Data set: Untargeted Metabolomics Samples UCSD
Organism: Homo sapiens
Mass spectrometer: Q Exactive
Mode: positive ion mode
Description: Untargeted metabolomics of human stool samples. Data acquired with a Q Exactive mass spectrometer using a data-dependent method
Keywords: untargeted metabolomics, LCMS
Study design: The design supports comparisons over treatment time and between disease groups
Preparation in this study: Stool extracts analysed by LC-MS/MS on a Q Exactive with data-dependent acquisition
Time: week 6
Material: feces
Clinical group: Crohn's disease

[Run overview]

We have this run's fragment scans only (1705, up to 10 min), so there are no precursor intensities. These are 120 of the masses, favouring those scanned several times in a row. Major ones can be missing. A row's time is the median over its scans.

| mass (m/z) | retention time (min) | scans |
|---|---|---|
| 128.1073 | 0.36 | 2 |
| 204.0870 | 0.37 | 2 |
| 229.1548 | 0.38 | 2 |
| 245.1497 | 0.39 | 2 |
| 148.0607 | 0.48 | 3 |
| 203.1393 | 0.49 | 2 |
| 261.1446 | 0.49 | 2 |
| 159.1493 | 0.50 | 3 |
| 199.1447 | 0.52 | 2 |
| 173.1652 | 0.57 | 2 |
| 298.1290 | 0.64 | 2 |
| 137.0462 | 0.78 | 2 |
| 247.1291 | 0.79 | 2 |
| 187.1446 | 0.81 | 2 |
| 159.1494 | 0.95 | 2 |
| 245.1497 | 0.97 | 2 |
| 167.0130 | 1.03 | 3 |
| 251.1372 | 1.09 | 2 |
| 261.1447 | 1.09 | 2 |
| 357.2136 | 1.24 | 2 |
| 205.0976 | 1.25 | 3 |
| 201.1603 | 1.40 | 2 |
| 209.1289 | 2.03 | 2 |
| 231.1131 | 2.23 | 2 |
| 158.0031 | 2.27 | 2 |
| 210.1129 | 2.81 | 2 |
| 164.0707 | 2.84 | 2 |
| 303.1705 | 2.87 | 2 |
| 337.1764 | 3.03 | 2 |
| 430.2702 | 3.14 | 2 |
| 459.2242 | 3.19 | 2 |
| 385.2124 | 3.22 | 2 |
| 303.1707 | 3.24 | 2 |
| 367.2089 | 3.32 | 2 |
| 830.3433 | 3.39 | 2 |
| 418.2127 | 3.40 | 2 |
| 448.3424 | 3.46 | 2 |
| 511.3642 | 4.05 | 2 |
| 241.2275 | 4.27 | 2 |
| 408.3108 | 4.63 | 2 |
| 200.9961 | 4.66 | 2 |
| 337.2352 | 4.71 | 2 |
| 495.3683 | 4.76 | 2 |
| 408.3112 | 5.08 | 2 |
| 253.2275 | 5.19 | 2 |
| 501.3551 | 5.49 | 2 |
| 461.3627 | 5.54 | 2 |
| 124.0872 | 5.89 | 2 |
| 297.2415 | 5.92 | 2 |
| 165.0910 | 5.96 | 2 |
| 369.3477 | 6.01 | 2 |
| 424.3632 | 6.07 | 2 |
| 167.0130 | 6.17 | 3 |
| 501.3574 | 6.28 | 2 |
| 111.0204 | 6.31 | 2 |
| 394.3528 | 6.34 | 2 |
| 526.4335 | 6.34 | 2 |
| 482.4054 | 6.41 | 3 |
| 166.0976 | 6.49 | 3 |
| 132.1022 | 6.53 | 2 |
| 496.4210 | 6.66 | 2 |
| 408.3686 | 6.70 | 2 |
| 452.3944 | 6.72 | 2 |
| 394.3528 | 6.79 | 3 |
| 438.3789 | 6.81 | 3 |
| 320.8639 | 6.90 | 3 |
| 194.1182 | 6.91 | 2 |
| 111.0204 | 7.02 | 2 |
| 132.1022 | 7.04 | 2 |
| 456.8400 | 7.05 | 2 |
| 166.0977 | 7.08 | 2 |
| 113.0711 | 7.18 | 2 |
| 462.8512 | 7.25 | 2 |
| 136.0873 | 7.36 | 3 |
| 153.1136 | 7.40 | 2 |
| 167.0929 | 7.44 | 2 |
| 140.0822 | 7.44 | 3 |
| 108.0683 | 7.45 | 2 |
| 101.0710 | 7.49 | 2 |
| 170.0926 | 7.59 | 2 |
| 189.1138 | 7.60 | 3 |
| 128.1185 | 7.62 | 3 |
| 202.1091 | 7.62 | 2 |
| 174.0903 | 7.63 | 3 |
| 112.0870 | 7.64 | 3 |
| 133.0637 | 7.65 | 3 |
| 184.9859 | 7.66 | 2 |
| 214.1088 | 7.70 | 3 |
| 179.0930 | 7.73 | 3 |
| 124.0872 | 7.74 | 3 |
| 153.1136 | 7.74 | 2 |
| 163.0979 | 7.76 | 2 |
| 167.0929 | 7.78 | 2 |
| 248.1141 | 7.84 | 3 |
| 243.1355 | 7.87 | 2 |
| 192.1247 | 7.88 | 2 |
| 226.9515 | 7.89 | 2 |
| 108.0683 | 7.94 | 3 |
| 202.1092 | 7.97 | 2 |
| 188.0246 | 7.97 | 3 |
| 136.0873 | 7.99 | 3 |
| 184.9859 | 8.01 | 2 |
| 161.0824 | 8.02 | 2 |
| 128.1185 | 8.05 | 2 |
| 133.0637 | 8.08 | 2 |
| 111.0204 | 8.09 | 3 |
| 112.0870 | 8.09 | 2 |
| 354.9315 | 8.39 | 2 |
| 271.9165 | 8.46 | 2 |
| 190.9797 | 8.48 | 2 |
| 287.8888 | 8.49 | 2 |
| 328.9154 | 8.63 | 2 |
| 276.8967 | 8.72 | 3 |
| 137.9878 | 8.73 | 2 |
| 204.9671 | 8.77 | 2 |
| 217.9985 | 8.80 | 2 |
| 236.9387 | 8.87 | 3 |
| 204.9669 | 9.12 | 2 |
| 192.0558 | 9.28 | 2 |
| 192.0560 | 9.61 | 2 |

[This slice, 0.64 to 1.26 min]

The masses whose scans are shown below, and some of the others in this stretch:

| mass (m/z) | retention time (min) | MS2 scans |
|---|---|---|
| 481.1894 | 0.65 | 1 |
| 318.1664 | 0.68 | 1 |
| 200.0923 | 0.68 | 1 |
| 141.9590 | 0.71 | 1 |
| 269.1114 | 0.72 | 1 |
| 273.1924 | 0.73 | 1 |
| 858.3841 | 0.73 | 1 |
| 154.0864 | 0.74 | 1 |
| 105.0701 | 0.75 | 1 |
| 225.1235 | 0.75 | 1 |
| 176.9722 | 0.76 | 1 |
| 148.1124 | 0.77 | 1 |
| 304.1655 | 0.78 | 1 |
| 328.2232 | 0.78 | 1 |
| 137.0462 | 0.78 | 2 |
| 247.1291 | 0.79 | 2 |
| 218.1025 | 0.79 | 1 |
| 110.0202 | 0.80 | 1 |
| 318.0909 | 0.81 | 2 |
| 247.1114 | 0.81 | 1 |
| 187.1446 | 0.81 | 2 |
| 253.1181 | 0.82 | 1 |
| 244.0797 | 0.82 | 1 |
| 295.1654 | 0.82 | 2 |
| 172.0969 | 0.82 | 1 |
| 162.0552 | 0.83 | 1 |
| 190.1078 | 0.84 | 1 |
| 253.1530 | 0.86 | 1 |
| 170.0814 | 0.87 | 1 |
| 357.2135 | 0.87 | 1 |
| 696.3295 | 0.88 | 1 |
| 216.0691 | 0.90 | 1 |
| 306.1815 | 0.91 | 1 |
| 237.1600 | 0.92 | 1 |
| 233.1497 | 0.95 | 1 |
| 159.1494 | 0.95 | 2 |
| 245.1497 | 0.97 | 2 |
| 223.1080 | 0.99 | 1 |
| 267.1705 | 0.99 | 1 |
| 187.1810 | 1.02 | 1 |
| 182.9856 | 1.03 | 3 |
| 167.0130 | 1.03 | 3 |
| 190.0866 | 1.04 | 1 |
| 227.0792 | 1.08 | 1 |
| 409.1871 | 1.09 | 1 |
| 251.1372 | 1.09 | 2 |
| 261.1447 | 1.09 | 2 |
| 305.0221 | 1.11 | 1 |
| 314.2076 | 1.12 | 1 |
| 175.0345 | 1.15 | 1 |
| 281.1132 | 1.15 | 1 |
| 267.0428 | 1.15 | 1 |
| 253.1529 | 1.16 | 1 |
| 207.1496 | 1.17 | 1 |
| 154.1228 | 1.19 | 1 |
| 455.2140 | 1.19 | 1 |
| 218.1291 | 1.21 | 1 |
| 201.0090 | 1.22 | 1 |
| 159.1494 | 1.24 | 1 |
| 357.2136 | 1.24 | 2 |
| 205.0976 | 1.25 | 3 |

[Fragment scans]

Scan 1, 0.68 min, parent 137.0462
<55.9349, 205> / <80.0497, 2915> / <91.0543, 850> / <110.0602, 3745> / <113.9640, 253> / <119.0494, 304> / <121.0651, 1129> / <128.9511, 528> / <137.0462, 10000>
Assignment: Best ion formula, uncertain: C5H5N4O+.

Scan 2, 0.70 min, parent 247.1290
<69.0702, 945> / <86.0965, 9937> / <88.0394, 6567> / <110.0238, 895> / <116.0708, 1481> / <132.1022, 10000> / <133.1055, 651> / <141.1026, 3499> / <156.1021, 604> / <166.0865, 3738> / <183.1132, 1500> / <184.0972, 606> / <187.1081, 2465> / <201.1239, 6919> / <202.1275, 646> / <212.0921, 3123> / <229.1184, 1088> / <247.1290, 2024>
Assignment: C10H19N2O5+; most likely C10H18N2O5 as [M+H]+. No structure assigned. Class: Carboxylic acids and derivatives.
Peak assignments: 69.0702 C5H9+; 86.0965 C5H12N+; 88.0394 C3H6NO2+; 110.0238 C5H4NO2+; 116.0708 C5H10NO2+; 132.1022 C6H14NO2+; 141.1026 C7H13N2O+; 156.1021 C8H14NO2+ loss of C2H5NO3; 166.0865 C9H12NO2+; 183.1132 C9H15N2O2+ loss of CH2O2 + H2O; 184.0972 C9H14NO3+ loss of CH5NO2; 187.1081 C8H15N2O3+ loss of C2H4O2; 201.1239 C9H17N2O3+ loss of CH2O2; 212.0921 C10H14NO4+ loss of H2O + NH3; 229.1184 C10H17N2O4+ loss of H2O; 247.1290 C10H19N2O5+ (precursor)

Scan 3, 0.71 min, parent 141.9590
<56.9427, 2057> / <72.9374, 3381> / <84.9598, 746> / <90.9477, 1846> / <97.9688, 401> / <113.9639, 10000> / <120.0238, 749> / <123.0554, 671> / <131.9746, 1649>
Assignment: Likely inorganic or metal-containing ion.

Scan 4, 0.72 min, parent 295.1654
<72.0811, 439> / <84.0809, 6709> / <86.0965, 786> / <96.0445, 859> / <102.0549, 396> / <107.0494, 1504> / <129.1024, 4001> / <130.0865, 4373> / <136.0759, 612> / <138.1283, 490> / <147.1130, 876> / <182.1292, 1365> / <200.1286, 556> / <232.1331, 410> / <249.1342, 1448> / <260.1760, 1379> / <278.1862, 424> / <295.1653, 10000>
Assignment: C15H23N2O4+; most likely C15H22N2O4 as [M+H]+. No structure assigned. Class: Carboxylic acids and derivatives.
Peak assignments: 72.0811 C4H10N+; 84.0809 C5H10N+; 86.0965 C5H12N+; 96.0445 C5H6NO+; 102.0549 C4H8NO2+; 107.0494 C7H7O+; 129.1024 C6H13N2O+; 130.0865 C6H12NO2+; 136.0759 C8H10NO+; 138.1283 C9H16N+; 147.1130 C6H15N2O2+; 200.1286 C10H18NO3+ loss of C5H5NO; 232.1331 C14H18NO2+ loss of CH5NO2; 295.1653 C15H23N2O4+ (precursor)
Ranked candidates for C15H22N2O4 [M+H]+: NCCCCC(NC(=O)CCc1ccc(O)cc1)C(=O)O (in silico) (0.13); NC(CCCCNC(=O)CCc1ccc(O)cc1)C(=O)O (in silico) (0.05); none of these (0.82)

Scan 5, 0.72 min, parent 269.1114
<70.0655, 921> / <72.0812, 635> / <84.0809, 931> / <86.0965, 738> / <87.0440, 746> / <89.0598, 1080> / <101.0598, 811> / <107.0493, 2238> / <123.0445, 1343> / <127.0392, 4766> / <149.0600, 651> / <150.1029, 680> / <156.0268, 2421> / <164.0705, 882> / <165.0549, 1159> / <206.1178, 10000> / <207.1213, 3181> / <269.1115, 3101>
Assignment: Elutes with scan 2, and the two masses fit one molecule, C10H18N2O5, as [M+H]+ there and [M+Na]+ here. So this ion is probably C10H18N2NaO5+.

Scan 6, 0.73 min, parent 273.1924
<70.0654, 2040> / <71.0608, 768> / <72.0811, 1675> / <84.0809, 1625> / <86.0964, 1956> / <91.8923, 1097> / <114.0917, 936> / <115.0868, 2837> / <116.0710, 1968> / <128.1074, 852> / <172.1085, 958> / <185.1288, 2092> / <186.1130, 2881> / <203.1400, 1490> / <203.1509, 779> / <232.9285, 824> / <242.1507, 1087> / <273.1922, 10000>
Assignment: C12H25N4O3+; most likely C12H24N4O3 as [M+H]+. No structure assigned. Class: Carboxylic acids and derivatives.
Peak assignments: 70.0654 C4H8N+; 71.0608 C3H7N2+; 72.0811 C4H10N+; 84.0809 C5H10N+; 86.0964 C5H12N+; 114.0917 C6H12NO+; 115.0868 C5H11N2O+; 116.0710 C5H10NO2+; 128.1074 C7H14NO+; 172.1085 C7H14N3O2+; 185.1288 C9H17N2O2+ loss of C3H8N2O; 186.1130 C9H16NO3+ loss of C3H9N3; 203.1400 C9H19N2O3+ loss of C3H6N2; 203.1509 C8H19N4O2+ loss of C4H6O; 242.1507 C11H20N3O3+ loss of CH5N; 273.1922 C12H25N4O3+ (precursor)
Ranked candidates for C12H24N4O3 [M+H]+: CCCC(=O)NC(CCCNC(=NC)NC)C(=O)O (0.48); none of these (0.52)

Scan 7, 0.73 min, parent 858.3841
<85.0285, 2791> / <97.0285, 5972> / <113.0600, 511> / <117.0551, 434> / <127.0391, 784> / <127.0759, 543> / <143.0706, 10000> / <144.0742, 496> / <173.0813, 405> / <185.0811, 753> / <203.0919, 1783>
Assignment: Best ion formula, uncertain: C33H64NO24+.
Peak assignments: 85.0285 C4H5O2+; 97.0285 C5H5O2+; 113.0600 C6H9O2+; 117.0551 C5H9O3+; 127.0391 C6H7O3+; 127.0759 C7H11O2+; 143.0706 C7H11O3+; 173.0813 C8H13O4+; 185.0811 C9H13O4+; 203.0919 C9H15O5+

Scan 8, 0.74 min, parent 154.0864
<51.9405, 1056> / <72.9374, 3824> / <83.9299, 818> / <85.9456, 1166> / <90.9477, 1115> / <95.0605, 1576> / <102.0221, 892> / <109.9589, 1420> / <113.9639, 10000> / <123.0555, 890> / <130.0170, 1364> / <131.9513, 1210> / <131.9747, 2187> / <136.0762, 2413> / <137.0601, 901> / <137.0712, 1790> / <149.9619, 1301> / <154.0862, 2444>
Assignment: The ion is C8H12NO2+. This scan alone may not settle the call.

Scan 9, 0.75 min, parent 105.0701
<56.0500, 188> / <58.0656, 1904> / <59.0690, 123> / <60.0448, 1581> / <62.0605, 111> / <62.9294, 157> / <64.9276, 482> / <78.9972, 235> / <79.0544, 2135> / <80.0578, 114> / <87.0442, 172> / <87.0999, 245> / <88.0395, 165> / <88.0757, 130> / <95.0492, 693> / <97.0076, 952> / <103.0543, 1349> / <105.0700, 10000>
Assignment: The ion is C8H9+. This scan alone may not settle the call.

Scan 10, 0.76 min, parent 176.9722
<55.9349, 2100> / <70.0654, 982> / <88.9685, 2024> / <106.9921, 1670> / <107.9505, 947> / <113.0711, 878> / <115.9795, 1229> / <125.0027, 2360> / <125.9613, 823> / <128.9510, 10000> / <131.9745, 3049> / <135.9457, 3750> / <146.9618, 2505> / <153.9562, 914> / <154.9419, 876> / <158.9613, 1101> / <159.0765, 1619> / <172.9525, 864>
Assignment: Likely inorganic or metal-containing ion.

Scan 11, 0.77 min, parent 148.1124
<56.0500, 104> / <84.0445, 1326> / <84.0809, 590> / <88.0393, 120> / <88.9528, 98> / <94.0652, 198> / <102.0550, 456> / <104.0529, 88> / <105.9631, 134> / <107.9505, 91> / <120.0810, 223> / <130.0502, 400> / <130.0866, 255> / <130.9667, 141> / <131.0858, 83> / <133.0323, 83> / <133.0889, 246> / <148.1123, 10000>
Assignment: The ion is C10H14N+. May be an in-source fragment.

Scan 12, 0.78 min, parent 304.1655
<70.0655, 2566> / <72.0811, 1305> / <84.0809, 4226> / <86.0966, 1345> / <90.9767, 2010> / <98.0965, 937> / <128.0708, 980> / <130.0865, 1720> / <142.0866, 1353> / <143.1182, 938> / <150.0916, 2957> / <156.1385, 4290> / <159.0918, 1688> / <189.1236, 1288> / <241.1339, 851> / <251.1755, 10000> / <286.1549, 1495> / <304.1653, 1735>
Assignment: C16H22N3O3+; most likely C16H21N3O3 as [M+H]+. No structure assigned.
Peak assignments: 70.0655 C4H8N+; 72.0811 C4H10N+; 84.0809 C5H10N+; 86.0966 C5H12N+; 98.0965 C6H12N+; 128.0708 C6H10NO2+; 130.0865 C6H12NO2+; 142.0866 C7H12NO2+; 143.1182 C7H15N2O+; 150.0916 C9H12NO+; 156.1385 C9H18NO+; 159.0918 C10H11N2+; 189.1236 C8H17N2O3+; 241.1339 C15H17N2O+ loss of CH5NO2; 286.1549 C16H20N3O2+ loss of H2O; 304.1653 C16H22N3O3+ (precursor)

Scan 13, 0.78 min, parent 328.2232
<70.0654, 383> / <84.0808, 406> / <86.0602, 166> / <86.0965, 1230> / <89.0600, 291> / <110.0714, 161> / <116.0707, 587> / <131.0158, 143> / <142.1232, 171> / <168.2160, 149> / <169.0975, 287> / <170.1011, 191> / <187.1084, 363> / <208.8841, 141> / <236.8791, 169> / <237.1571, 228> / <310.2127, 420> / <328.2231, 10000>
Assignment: C16H30N3O4+; most likely C16H29N3O4 as [M+H]+. No structure assigned.
Peak assignments: 70.0654 C4H8N+; 84.0808 C5H10N+; 86.0602 C4H8NO+; 86.0965 C5H12N+; 110.0714 C5H8N3+; 116.0707 C5H10NO2+; 142.1232 C8H16NO+; 169.0975 C8H13N2O2+; 187.1084 C8H15N2O3+; 310.2127 C16H28N3O3+ loss of H2O; 328.2231 C16H30N3O4+ (precursor)
Ranked candidates for C16H29N3O4 [M+H]+: Leu-Val-Pro, CC(C)CC(N)C(=O)NC(C(=O)N1CCCC1C(=O)O)C(C)C (0.15); Ile-Val-Pro, CCC(C)C(N)C(=O)NC(C(=O)N1CCCC1C(=O)O)C(C)C (0.14); Val-Ile-Pro, CCC(C)C(NC(=O)C(N)C(C)C)C(=O)N1CCCC1C(=O)O (0.11); Val-Leu-Pro, CC(C)CC(NC(=O)C(N)C(C)C)C(=O)N1CCCC1C(=O)O (0.07); none of these (0.53)

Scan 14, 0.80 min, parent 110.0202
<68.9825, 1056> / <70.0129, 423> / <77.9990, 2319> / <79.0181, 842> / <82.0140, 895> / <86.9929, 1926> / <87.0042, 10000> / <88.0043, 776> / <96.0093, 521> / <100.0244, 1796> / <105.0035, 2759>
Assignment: Likely inorganic or metal-containing ion.

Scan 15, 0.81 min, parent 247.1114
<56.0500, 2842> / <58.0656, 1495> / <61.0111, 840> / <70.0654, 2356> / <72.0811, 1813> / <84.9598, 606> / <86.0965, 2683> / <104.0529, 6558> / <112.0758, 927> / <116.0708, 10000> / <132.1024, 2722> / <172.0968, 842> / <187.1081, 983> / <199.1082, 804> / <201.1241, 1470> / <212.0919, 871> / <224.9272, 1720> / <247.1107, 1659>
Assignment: Likely Methionylproline, CSCCC(N)C(=O)N1CCCC1C(=O)O or a close isomer (C10H18N2O3S, [M+H]+). Class: Carboxylic acids and derivatives.
Peak assignments: 56.0500 C3H6N+; 58.0656 C3H8N+; 61.0111 C2H5S+; 70.0654 C4H8N+; 72.0811 C4H10N+; 86.0965 C5H12N+; 104.0529 C4H10NS+; 112.0758 C6H10NO+; 116.0708 C5H10NO2+; 132.1024 C6H14NO2+; 172.0968 C8H14NO3+ loss of C2H5NS; 187.1081 C8H15N2O3+ loss of C2H4S; 199.1082 C9H15N2O3+ loss of CH4S; 201.1241 C9H17N2O3+ loss of CH2S; 247.1107 C10H19N2O3S+ (precursor)

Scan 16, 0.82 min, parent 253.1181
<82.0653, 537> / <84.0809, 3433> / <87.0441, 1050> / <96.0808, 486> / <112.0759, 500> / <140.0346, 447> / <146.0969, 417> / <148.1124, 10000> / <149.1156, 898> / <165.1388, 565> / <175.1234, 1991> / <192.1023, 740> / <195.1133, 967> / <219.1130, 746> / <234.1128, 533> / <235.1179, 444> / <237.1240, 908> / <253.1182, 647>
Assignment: Best ion formula, uncertain: C12H17N2O4+.
Peak assignments: 82.0653 C5H8N+; 84.0809 C5H10N+; 87.0441 C4H7O2+; 96.0808 C6H10N+; 112.0759 C6H10NO+; 140.0346 C6H6NO3+; 146.0969 C10H12N+; 148.1124 C10H14N+; 165.1388 C10H17N2+ loss of C2O4; 175.1234 C11H15N2+ loss of CH2O4; 192.1023 C11H14NO2+ loss of CH3NO2; 195.1133 C10H15N2O2+ loss of C2H2O2; 253.1182 C12H17N2O4+ (precursor)

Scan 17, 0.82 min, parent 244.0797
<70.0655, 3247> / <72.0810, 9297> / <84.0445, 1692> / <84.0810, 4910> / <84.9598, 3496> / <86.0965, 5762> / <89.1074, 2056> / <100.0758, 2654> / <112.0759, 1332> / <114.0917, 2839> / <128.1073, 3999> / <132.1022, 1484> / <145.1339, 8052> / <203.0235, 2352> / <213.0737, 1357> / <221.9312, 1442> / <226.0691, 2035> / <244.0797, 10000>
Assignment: Best ion formula, uncertain: C8H15NNaO6+. This scan alone may not settle the call.
Peak assignments: 70.0655 C4H8N+; 72.0810 C4H10N+; 84.0445 C4H6NO+; 84.0810 C5H10N+; 86.0965 C5H12N+; 100.0758 C5H10NO+; 112.0759 C6H10NO+; 114.0917 C6H12NO+; 132.1022 C6H14NO2+; 226.0691 C8H13NNaO5+ loss of H2O; 244.0797 C8H15NNaO6+ (precursor)

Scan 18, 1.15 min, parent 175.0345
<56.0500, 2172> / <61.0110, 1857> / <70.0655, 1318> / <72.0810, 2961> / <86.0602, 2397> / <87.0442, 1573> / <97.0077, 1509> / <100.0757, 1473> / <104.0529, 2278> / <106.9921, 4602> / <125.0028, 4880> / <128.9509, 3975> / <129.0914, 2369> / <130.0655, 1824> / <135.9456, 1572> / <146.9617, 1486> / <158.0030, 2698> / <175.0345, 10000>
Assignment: Formula: undetermined. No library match.

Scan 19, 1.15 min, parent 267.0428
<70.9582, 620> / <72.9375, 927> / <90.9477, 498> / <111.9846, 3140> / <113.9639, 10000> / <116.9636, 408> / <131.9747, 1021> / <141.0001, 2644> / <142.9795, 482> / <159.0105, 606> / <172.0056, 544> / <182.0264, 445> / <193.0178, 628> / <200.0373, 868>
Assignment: Probably not a sample metabolite as such: iron adduct ion, FeC10H15N2O3+.

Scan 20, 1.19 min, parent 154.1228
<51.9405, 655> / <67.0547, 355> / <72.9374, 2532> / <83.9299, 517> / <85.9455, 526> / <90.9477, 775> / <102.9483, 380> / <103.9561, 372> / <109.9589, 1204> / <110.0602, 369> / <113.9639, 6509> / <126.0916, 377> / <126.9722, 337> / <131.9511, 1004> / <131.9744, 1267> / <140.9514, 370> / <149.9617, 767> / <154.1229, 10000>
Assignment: Best ion formula, uncertain: C9H16NO+. This scan alone may not settle the call. Much of the strong signal is not assigned to this ion.

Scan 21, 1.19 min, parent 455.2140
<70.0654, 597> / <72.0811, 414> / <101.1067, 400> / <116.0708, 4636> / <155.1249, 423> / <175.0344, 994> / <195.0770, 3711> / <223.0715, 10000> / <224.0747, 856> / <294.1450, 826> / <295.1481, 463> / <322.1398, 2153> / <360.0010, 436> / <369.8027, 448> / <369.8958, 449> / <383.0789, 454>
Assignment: Best ion formula, uncertain: C20H31N4O8+. Another ion of the same compound would help confirm this.
Peak assignments: 70.0654 C4H8N+; 72.0811 C4H10N+; 101.1067 C5H13N2+; 116.0708 C5H10NO2+; 175.0344 C5H7N2O5+; 195.0770 C9H11N2O3+; 223.0715 C10H11N2O4+; 294.1450 C14H20N3O4+; 322.1398 C15H20N3O5+

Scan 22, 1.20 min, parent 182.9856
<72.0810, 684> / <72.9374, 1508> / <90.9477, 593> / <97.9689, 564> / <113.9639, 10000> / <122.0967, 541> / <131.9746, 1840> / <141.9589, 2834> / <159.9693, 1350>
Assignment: Likely inorganic or metal-containing ion.

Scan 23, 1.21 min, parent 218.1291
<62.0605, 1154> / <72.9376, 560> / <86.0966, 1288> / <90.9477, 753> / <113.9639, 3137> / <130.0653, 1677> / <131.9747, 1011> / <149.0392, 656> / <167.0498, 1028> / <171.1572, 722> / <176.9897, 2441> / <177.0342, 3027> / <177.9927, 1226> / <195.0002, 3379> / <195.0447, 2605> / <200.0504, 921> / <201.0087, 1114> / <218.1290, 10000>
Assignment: By mass alone: 130.0653 C9H8N+, 86.0966 C5H12N+, 62.0605 C2H8NO+. Commonly read as 130.0653 (indole methylene), 86.0966 (leucine or isoleucine immonium), though other structures fit. Formula: undetermined. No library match.

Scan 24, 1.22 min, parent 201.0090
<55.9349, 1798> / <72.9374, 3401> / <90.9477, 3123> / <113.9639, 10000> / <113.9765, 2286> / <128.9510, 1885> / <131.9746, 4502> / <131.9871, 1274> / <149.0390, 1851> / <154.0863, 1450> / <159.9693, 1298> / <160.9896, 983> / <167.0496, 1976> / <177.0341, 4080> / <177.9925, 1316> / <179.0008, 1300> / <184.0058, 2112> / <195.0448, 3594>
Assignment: Probably not a sample metabolite as such: iron adduct ion, FeC7H10N2Na+.

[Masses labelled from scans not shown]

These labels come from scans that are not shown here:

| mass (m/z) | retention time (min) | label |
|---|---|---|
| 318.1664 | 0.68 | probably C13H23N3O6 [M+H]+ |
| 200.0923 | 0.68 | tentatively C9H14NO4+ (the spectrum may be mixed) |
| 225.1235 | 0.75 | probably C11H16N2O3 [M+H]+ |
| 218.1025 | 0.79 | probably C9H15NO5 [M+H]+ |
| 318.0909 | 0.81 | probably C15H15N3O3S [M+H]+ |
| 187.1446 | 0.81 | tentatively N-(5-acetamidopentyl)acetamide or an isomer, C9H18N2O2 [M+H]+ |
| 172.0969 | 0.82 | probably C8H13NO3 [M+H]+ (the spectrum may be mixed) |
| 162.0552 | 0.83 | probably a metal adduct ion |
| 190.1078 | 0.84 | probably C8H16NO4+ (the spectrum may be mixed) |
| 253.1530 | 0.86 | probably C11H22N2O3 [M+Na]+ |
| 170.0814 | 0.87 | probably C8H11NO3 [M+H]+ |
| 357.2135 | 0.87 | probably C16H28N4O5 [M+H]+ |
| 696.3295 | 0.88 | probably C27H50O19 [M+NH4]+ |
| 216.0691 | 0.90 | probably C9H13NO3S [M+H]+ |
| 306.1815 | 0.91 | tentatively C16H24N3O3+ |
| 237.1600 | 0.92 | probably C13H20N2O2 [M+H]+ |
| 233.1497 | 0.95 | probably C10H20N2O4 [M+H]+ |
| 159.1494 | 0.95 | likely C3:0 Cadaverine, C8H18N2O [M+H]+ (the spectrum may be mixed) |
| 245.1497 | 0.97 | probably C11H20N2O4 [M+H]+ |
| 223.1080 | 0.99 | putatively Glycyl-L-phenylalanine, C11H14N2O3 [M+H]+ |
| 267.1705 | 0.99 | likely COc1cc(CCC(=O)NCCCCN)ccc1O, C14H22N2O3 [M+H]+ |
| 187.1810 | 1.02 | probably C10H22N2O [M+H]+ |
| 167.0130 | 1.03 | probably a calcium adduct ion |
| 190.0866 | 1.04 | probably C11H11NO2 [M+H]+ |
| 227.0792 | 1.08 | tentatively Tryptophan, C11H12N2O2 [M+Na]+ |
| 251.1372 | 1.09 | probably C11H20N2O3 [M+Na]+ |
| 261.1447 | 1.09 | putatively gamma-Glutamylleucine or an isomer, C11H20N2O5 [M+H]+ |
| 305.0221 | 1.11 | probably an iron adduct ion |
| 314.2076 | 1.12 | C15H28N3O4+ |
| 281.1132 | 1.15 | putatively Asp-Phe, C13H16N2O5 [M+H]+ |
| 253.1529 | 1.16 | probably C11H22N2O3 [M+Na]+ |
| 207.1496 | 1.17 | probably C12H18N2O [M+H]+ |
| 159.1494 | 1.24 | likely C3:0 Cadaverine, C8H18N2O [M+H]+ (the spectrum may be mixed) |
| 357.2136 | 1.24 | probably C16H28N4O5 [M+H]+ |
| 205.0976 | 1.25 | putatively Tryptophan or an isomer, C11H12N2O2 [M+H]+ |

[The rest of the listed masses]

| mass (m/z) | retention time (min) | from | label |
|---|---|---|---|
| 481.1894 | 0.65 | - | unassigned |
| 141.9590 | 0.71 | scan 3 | probably an inorganic or metal-containing ion |
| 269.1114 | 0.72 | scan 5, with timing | probably [M+Na]+ of the molecule that gives 247.1291 (C10H18N2O5) |
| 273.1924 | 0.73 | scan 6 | probably C12H24N4O3 [M+H]+ |
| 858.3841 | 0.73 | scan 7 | tentatively C33H64NO24+ |
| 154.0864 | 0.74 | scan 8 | probably C8H12NO2+ |
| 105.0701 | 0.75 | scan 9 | probably C8H9+ |
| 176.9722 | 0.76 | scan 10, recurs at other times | probably an inorganic or metal-containing ion (perhaps background, or a peak's tail) |
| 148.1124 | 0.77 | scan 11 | probably C10H14N+ |
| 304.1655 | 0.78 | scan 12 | probably C16H21N3O3 [M+H]+ |
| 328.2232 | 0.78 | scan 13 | probably C16H29N3O4 [M+H]+ |
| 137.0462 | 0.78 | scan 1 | tentatively C5H5N4O+ |
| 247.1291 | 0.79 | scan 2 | probably C10H18N2O5 [M+H]+ |
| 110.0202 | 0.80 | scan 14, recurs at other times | probably an inorganic or metal-containing ion (perhaps background, or a peak's tail) |
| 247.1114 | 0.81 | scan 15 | likely Methionylproline or an isomer, C10H18N2O3S [M+H]+ |
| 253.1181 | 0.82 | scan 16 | tentatively C12H17N2O4+ |
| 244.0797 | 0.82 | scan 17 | tentatively C8H15NNaO6+ |
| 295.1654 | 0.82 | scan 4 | probably C15H22N2O4 [M+H]+ |
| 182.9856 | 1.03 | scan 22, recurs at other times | probably an inorganic or metal-containing ion (perhaps background, or a peak's tail) |
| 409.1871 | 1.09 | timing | probably [2M+H]+ of the molecule that gives 227.0792 (tentatively Tryptophan) |
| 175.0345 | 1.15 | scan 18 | unassigned |
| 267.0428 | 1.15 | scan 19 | probably an iron adduct ion |
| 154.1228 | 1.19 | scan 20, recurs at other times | tentatively C9H16NO+ (the spectrum may be mixed) (perhaps background, or a peak's tail) |
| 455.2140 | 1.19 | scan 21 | tentatively C20H31N4O8+ |
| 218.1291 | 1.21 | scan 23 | unassigned |
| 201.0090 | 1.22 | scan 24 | probably an iron adduct ion |

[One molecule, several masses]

- At 0.79 min, 2 masses probably come from one molecule, C10H18N2O5: 247.1291 [M+H]+ and 269.1114 [M+Na]+.
- At 1.08 min, 2 masses probably come from one molecule, tentatively Tryptophan (C11H12N2O2): 227.0792 [M+Na]+ and 409.1871 [2M+H]+.